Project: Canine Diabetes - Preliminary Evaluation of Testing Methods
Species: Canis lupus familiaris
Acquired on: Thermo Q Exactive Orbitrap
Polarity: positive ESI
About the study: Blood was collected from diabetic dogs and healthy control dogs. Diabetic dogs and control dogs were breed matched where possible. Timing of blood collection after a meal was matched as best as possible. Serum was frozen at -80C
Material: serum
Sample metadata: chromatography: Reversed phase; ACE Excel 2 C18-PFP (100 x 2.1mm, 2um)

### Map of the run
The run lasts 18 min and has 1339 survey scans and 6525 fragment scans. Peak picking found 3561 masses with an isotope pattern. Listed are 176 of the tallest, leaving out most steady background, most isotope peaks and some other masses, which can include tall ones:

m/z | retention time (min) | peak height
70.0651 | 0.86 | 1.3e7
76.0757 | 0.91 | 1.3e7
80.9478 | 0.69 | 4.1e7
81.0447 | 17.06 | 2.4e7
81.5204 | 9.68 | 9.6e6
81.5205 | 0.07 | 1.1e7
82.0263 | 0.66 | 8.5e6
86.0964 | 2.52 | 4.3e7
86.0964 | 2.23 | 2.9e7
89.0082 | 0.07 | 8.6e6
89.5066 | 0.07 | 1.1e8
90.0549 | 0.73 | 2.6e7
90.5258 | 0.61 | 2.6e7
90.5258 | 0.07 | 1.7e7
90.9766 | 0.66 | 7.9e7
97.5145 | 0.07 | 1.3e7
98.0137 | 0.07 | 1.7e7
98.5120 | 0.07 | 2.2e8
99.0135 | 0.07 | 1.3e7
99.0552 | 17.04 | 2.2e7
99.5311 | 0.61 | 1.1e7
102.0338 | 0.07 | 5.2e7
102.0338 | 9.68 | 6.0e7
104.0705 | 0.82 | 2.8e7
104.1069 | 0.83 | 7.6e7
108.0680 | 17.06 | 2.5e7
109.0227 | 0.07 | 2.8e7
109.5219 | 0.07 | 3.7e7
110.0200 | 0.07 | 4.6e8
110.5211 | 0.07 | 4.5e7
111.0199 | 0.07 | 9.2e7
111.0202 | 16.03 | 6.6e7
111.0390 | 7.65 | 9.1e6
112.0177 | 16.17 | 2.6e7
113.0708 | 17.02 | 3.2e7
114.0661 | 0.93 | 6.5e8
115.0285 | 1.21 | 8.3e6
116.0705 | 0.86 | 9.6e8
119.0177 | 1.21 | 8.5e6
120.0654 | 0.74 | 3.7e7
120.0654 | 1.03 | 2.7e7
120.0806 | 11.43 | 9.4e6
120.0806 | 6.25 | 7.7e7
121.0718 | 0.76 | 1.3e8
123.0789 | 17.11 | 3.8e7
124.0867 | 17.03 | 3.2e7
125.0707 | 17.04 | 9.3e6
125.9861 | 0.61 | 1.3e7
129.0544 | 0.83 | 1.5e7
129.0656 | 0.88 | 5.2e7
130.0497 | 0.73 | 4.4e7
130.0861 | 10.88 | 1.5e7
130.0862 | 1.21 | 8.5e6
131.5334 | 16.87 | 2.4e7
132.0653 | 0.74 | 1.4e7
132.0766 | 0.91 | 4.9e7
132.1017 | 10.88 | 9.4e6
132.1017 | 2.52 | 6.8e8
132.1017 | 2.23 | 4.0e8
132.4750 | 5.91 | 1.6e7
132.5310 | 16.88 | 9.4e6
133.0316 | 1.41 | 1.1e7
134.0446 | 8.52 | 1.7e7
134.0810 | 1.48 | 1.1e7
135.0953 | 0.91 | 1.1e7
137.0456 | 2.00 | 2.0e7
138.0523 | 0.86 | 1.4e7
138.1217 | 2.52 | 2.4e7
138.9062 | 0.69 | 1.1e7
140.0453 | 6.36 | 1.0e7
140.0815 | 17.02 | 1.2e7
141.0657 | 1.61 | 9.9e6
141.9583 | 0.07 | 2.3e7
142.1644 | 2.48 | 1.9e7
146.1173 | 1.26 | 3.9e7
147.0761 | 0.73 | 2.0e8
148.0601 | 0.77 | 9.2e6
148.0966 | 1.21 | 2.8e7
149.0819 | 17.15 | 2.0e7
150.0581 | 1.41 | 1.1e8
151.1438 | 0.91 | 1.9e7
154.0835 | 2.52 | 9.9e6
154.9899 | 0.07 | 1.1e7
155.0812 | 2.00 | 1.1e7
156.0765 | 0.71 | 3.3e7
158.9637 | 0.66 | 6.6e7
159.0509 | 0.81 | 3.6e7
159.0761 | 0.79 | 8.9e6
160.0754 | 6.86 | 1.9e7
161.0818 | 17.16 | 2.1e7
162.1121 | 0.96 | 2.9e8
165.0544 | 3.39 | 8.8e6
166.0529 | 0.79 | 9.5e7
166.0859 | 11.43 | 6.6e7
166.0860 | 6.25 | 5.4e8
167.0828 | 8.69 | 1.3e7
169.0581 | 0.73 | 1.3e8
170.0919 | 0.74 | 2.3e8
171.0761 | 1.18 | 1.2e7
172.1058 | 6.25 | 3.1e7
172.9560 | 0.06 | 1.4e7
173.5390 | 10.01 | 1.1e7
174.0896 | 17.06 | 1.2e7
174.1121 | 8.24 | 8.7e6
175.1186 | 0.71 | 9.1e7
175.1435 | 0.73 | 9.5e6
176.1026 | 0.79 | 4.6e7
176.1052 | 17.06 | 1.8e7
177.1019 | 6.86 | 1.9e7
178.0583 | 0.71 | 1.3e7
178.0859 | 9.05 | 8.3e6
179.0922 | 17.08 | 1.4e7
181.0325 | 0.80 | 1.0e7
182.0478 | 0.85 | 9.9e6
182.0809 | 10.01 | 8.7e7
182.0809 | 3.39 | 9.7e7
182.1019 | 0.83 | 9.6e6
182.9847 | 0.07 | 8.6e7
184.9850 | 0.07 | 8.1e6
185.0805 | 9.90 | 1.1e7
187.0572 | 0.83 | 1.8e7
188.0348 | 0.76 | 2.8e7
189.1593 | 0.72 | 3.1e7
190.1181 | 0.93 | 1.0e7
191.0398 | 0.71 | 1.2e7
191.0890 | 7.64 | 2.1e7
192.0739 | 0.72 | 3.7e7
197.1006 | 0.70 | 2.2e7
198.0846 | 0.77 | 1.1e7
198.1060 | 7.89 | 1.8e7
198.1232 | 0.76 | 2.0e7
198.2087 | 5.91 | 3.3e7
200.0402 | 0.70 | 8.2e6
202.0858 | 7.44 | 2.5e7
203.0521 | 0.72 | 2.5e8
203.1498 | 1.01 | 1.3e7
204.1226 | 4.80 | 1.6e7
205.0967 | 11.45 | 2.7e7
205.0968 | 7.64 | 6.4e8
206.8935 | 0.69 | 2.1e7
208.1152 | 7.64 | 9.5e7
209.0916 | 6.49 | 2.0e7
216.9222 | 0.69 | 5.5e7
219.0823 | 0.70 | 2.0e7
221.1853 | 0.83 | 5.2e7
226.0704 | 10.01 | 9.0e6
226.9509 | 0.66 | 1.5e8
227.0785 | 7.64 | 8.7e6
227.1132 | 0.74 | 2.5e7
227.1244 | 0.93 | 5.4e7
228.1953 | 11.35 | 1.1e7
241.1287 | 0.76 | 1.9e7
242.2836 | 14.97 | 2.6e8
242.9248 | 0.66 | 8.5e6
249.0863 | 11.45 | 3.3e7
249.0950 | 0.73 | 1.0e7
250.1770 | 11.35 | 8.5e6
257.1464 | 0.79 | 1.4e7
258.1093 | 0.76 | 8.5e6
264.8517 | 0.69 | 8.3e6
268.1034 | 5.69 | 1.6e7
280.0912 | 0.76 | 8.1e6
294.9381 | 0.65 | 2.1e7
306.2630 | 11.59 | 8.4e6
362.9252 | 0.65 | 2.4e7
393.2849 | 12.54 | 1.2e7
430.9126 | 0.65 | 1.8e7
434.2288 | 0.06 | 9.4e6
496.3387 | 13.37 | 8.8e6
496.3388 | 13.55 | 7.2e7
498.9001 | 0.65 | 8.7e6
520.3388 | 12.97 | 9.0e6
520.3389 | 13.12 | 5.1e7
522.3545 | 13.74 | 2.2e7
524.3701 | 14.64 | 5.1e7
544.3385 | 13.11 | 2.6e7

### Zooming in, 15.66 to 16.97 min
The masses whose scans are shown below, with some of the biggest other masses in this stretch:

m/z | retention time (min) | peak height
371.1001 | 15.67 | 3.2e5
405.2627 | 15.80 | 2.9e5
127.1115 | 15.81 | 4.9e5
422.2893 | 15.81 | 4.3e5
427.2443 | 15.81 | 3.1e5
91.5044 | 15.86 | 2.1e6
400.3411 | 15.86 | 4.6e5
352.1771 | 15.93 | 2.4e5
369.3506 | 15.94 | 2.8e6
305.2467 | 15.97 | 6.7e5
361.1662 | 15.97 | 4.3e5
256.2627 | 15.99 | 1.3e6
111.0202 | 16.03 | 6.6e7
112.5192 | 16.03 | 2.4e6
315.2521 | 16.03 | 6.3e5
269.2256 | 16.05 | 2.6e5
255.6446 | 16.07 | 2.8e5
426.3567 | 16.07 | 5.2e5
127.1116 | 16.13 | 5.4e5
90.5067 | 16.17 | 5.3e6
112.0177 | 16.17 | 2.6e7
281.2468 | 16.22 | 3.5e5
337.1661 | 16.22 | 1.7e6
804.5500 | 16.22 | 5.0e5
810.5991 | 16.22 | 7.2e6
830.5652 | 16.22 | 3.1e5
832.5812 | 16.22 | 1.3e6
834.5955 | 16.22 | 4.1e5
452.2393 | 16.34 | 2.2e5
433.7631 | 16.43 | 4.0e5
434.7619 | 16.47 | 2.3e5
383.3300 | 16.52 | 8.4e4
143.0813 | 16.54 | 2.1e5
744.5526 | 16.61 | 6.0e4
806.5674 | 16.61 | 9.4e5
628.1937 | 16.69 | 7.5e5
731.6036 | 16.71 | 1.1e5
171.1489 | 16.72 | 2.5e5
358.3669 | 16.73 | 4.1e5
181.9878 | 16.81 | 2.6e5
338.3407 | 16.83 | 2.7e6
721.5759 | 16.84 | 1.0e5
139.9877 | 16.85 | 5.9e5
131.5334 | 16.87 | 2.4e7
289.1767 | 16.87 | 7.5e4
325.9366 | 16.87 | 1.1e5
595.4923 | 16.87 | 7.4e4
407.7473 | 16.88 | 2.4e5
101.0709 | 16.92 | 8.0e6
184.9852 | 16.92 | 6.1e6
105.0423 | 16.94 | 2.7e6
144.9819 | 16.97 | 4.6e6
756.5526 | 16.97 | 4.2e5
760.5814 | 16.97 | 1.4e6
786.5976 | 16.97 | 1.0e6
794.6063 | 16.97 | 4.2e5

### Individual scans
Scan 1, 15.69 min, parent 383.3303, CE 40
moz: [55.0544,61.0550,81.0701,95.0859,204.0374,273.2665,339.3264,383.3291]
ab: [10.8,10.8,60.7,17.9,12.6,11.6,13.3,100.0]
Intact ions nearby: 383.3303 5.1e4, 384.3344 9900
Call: Ion formula probably C27H43O+. Estimated probability 0.51.
Ranked candidates for C27H42O [M+H]+: 3,5-cholestadien-7-one, CC(C)CCCC(C)C1CCC2C3C(=O)C=C4C=CCCC4(C)C3CCC12C, p=0.22; CC(C)CCCC(C)C1CCC2C3C(C=O)=C4C=CCCC4(C)C3CCC12C, p=0.06; CC(C)CCCC(C)C1CCC2C3CC(=O)C4=CC=CCC4(C)C3CCC12C, p=0.04; CCC(C=CC(C)C1CCC2C1CCC1C3CCC(=O)CC3=CCC12)C(C)C, p=0.04; CC(C)CCCC(C)C1CCC2C3CC=C4C(=O)C=CCC4(C)C3CCC12C, p=0.03; something else, p=0.61
Annotated peaks: 383.3291: C27H43O+ precursor; 95.0859: C7H11+; 81.0701: C6H9+; 55.0544: C4H7+

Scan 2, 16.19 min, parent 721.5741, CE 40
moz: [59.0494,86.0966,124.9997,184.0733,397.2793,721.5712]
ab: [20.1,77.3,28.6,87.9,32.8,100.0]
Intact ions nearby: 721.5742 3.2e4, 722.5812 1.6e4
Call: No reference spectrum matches. Formula: undetermined.

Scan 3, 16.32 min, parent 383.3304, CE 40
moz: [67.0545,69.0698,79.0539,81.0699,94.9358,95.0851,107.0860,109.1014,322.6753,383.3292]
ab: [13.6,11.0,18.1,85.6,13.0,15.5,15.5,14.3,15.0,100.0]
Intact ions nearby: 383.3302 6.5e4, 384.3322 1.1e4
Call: Composition C27H43O+; not identified further. Estimated probability 1.00. Likely class: Steroids and steroid derivatives.
Annotated peaks: 383.3292: C27H43O+ precursor; 109.1014: C8H13+; 107.0860: C8H11+; 95.0851: C7H11+; 81.0699: C6H9+; 79.0539: C6H7+; 69.0698: C5H9+; 67.0545: C5H7+

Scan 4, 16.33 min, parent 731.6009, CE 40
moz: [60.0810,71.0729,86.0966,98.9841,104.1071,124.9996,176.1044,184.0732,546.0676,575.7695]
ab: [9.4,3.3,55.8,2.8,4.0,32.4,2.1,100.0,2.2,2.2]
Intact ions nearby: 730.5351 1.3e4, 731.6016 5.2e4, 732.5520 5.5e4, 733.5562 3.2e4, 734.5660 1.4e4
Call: Composition C41H84N2O6P+; not identified further. Estimated probability 1.00.
Annotated peaks: 184.0732: C5H15NO4P+; 124.9996: C2H6O4P+; 104.1071: C5H14NO+; 86.0966: C5H12N+; 60.0810: C3H10N+

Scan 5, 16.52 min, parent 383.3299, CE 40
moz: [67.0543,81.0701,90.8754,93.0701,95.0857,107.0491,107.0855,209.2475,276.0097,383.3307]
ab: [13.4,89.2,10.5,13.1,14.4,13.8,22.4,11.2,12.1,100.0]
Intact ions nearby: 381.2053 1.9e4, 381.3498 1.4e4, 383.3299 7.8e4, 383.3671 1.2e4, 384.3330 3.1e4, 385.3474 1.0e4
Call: Composition C27H43O+; not identified further. Estimated probability 0.96. Likely class: Steroids and steroid derivatives.
Annotated peaks: 383.3307: C27H43O+ precursor; 107.0855: C8H11+; 107.0491: C7H7O+; 95.0857: C7H11+; 93.0701: C7H9+; 81.0701: C6H9+; 67.0543: C5H7+

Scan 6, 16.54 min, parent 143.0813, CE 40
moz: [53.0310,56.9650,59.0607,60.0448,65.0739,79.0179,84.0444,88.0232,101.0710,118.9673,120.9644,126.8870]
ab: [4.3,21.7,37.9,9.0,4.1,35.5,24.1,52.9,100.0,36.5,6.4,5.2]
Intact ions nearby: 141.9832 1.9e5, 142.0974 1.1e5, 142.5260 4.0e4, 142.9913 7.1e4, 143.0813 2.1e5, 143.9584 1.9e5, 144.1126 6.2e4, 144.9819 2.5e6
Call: Ion C6H11N2O2+, likely [M+H]+ of C6H10N2O2; structure open. Estimated probability 0.81.
Ranked candidates for C6H10N2O2 [M+H]+: N-[(Z)-2-acetamidoethenyl]acetamide, CC(=O)NC=CNC(C)=O, p=0.21; CC(=O)N=C(C)NC(C)=O (in silico), p=0.05; CC(=O)N1CCN1C(C)=O (in silico), p=0.05; something else, p=0.69
Annotated peaks: 101.0710: C4H9N2O+ (C2H2O lost); 84.0444: C4H6NO+ (C2H5NO lost); 79.0179: C5H3O+; 60.0448: C2H6NO+ (C4H5NO lost); 59.0607: C2H7N2+ (C4H4O2 lost)

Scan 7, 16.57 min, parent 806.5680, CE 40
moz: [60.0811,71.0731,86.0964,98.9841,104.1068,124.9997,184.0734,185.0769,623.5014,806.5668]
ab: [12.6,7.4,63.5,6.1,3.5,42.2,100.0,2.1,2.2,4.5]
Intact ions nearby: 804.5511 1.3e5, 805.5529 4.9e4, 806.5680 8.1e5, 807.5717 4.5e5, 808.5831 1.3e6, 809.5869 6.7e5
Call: [M+H]+ of PC 38:6, C46H80NO8P. Estimated probability 0.99.
Annotated peaks: 806.5668: C46H81NO8P+ precursor; 184.0734: C5H15NO4P+; 124.9997: C2H6O4P+; 98.9841: H4O4P+; 86.0964: C5H12N+; 60.0811: C3H10N+

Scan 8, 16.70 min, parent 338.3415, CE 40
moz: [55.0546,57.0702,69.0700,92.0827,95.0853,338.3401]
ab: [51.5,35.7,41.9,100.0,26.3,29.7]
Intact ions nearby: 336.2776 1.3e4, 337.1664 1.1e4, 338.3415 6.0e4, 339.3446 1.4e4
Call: Ion formula probably C22H44NO+. Estimated probability 0.52.
Annotated peaks: 338.3401: C22H44NO+ precursor; 95.0853: C7H11+; 69.0700: C5H9+; 57.0702: C4H9+; 55.0546: C4H7+

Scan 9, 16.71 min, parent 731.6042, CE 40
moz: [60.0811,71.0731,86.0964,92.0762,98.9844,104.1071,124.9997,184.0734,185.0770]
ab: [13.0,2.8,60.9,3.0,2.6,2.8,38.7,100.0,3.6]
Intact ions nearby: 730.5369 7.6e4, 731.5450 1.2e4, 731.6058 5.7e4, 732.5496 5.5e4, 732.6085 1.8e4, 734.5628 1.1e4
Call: Level 3: SM 36:1;O2 | C41H83N2O6P | [M+H]+.
Annotated peaks: 184.0734: C5H15NO4P+; 124.9997: C2H6O4P+; 86.0964: C5H12N+; 60.0811: C3H10N+

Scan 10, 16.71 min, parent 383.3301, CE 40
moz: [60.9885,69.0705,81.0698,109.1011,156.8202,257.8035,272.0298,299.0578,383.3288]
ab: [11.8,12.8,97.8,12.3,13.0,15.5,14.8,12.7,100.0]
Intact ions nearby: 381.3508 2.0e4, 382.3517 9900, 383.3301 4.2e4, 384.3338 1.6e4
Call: Ion formula probably C27H43O+. Estimated probability 0.78. Likely class: Steroids and steroid derivatives.
Ranked candidates for C27H42O [M+H]+: 3,5-cholestadien-7-one, CC(C)CCCC(C)C1CCC2C3C(=O)C=C4C=CCCC4(C)C3CCC12C, p=0.24; CC(C=O)CCCC(C)C1CCC2C3C=CC4=CCCCC4(C)C3CCC12C, p=0.11; CC(C)CCCC(C)C1CCC2C3C(C=O)=C4C=CCCC4(C)C3CCC12C, p=0.09; CC(C)CCCC(C)C1CCC2C3CC(=O)C4=CC=CCC4(C)C3CCC12C, p=0.07; something else, p=0.49
Annotated peaks: 383.3288: C27H43O+ precursor; 109.1011: C8H13+; 81.0698: C6H9+; 69.0705: C5H9+

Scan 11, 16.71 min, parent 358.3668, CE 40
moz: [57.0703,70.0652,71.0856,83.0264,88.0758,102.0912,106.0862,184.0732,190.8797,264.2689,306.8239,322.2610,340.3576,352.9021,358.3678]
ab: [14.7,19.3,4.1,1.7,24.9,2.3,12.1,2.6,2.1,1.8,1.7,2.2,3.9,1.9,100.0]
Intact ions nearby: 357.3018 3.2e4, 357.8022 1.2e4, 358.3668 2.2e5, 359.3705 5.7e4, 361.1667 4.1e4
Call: Composition C22H48NO2+; not identified further. Estimated probability 1.00.
Annotated peaks: 358.3678: C22H48NO2+ precursor; 340.3576: C22H46NO+ (H2O lost); 71.0856: C5H11+; 57.0703: C4H9+

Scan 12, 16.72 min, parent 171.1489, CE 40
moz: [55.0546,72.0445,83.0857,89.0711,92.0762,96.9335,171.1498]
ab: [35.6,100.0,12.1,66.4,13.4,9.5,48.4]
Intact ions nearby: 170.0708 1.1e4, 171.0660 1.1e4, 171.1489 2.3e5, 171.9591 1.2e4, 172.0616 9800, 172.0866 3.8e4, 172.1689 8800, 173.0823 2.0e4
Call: Ion C9H19N2O+, likely [M+H]+ of C9H18N2O; structure open. Estimated probability 0.88.
Ranked candidates for C9H18N2O [M+H]+: 3-Cyclohexyl-1,1-dimethylurea, CN(C)C(=O)NC1CCCCC1, p=0.27; something else, p=0.73
Annotated peaks: 171.1498: C9H19N2O+ precursor; 89.0711: C3H9N2O+ (C6H10 lost); 83.0857: C6H11+ (C3H8N2O lost); 72.0445: C3H6NO+ (C6H13N lost); 55.0546: C4H7+

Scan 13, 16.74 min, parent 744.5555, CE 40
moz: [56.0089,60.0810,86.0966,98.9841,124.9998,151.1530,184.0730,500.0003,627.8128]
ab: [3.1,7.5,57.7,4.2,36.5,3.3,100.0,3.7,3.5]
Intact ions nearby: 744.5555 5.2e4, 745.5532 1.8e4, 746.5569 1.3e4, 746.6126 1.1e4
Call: Composition C41H79NO8P+; not identified further. Estimated probability 0.99. Likely class: Glycerophospholipids.
Annotated peaks: 184.0730: C5H15NO4P+; 124.9998: C2H6O4P+; 98.9841: H4O4P+; 86.0966: C5H12N+; 60.0810: C3H10N+

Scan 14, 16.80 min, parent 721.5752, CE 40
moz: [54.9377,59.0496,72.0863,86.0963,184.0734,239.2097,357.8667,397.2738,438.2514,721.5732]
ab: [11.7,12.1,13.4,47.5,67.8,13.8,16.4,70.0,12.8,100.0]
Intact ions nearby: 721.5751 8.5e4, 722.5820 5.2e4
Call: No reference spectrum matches. Formula: undetermined.

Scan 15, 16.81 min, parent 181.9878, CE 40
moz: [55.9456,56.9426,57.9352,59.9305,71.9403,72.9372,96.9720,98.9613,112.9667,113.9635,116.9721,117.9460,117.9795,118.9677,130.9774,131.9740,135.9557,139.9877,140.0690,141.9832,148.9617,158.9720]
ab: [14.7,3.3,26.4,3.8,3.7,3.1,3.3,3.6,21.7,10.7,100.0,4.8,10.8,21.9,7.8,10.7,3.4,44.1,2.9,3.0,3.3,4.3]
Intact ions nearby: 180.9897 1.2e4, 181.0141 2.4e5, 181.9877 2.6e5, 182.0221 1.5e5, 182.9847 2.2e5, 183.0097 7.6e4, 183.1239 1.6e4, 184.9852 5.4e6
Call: Reads as inorganic or metal-containing ion. Estimated probability 0.80.

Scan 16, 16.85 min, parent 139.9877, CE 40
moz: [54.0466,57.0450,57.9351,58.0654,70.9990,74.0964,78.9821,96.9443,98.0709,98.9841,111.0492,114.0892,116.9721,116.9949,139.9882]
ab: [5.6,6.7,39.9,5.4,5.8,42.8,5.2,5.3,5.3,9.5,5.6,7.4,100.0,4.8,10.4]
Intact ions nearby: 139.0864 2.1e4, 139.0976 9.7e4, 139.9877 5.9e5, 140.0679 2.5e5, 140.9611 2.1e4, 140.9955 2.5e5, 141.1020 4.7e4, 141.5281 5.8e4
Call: Reads as inorganic or metal-containing ion. This scan alone may not settle the call. Estimated probability 0.78.

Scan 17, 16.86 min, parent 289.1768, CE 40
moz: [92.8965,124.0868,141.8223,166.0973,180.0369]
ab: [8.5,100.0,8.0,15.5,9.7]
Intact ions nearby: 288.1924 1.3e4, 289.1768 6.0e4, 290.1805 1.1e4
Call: Ion C14H21N6O+, likely [M+H]+ of C14H20N6O; structure open. This scan alone may not settle the call. Estimated probability 0.88.
Annotated peaks: 166.0973: C8H12N3O+; 124.0868: C6H10N3+

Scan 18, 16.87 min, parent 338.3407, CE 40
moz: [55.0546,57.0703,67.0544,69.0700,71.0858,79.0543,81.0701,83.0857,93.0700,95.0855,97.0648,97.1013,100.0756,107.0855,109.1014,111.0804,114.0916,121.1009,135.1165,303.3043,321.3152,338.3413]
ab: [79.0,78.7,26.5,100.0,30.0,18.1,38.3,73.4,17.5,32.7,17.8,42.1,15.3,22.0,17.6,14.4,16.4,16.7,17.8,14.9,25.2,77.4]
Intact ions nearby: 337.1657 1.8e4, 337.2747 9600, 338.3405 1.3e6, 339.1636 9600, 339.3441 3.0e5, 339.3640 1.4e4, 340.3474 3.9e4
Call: FA 22:1 amide, C22H43NO, [M+H]+ (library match). Belongs to fatty acid amide.
Annotated peaks: 338.3413: C22H44NO+ precursor; 321.3152: C22H41O+ (NH3 lost); 303.3043: C22H39+ (H2O + NH3 lost); 135.1165: C10H15+; 121.1009: C9H13+; 114.0916: C6H12NO+; 111.0804: C7H11O+; 109.1014: C8H13+; 107.0855: C8H11+; 100.0756: C5H10NO+; 97.1013: C7H13+; 97.0648: C6H9O+; 95.0855: C7H11+; 93.0700: C7H9+; 83.0857: C6H11+; 81.0701: C6H9+; 79.0543: C6H7+; 71.0858: C5H11+; 69.0700: C5H9+; 67.0544: C5H7+; 57.0703: C4H9+; 55.0546: C4H7+

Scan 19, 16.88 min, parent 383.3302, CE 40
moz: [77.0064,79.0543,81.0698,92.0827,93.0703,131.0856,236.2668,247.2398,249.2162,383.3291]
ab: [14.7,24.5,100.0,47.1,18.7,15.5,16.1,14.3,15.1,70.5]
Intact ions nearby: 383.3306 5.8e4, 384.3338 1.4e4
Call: Ion formula probably C27H43O+. Estimated probability 0.65.
Annotated peaks: 383.3291: C27H43O+ precursor; 131.0856: C10H11+; 93.0703: C7H9+; 81.0698: C6H9+; 79.0543: C6H7+

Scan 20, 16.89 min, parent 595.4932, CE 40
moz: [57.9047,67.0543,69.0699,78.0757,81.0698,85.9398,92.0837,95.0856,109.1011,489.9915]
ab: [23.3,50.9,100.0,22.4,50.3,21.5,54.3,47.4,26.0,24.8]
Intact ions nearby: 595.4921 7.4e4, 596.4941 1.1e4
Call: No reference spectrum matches. Formula: undetermined.

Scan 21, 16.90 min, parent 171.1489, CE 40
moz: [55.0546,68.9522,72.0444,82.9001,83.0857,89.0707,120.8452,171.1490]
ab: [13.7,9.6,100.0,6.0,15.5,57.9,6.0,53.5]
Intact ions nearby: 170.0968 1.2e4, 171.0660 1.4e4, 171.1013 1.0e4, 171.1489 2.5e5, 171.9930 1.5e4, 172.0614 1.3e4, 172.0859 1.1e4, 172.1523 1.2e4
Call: Ion C9H19N2O+, likely [M+H]+ of C9H18N2O; structure open. Estimated probability 0.89.
Ranked candidates for C9H18N2O [M+H]+: 3-Cyclohexyl-1,1-dimethylurea, CN(C)C(=O)NC1CCCCC1, p=0.28; something else, p=0.72
Annotated peaks: 171.1490: C9H19N2O+ precursor; 89.0707: C3H9N2O+ (C6H10 lost); 83.0857: C6H11+ (C3H8N2O lost); 72.0444: C3H6NO+ (C6H13N lost); 55.0546: C4H7+

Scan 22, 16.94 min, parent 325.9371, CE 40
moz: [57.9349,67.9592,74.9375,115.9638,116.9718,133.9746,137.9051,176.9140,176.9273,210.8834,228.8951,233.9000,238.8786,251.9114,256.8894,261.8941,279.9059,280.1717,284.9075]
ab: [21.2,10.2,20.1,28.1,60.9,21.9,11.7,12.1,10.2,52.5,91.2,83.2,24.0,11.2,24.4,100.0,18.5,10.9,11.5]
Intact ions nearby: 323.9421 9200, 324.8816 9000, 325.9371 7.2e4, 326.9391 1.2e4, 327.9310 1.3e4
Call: Reads as inorganic or metal-containing ion. Estimated probability 0.80.

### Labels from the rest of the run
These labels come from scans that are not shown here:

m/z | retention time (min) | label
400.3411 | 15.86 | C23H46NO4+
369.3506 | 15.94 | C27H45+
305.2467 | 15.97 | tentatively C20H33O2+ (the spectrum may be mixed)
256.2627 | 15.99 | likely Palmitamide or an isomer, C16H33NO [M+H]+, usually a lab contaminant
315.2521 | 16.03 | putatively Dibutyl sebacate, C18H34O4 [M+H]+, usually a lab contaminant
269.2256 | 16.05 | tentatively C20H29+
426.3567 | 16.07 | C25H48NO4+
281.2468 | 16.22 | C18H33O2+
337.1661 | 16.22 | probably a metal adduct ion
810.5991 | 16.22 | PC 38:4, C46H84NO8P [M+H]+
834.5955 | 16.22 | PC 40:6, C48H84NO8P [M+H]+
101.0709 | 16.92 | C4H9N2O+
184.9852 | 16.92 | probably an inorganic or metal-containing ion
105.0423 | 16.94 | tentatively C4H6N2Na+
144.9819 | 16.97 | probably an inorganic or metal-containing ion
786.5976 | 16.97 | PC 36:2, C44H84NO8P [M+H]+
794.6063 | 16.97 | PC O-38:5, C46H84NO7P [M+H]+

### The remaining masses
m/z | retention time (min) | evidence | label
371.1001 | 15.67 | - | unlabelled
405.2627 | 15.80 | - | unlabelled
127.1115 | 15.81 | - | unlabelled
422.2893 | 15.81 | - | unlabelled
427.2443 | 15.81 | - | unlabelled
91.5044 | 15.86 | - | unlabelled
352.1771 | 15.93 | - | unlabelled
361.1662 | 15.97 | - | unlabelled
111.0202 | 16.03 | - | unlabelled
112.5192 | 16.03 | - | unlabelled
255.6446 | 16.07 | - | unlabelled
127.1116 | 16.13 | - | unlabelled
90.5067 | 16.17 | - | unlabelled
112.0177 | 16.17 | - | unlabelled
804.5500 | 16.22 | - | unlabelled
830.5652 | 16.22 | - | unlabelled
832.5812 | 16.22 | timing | probably [M+Na]+ of the molecule that gives 810.5991 (PC 38:4)
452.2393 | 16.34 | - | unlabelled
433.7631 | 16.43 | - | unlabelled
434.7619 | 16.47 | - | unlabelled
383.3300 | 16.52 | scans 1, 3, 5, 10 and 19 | tentatively C27H43O+
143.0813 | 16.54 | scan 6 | probably C6H10N2O2 [M+H]+
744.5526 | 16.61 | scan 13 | C41H79NO8P+
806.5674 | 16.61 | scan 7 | PC 38:6, C46H80NO8P [M+H]+
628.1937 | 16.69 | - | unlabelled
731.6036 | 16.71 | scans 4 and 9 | SM 36:1;O2, C41H83N2O6P [M+H]+
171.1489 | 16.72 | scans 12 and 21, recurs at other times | probably C9H18N2O [M+H]+ (perhaps background, or a peak's tail)
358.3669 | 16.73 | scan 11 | C22H48NO2+
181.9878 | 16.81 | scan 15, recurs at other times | probably an inorganic or metal-containing ion (perhaps background, or a peak's tail)
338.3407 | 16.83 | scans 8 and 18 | putatively FA 22:1 amide, C22H43NO [M+H]+, usually a lab contaminant
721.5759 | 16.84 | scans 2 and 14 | unlabelled
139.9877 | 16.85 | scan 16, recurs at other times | probably an inorganic or metal-containing ion (perhaps background, or a peak's tail)
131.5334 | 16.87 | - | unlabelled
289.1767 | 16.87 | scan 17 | probably C14H20N6O [M+H]+
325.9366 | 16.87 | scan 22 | probably an inorganic or metal-containing ion
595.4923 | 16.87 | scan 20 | unlabelled
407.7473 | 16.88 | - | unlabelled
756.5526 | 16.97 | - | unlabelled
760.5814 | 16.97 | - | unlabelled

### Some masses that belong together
- At 16.22 min, 2 masses probably come from one molecule, PC 38:4 (C46H84NO8P): 810.5991 [M+H]+ and 832.5812 [M+Na]+.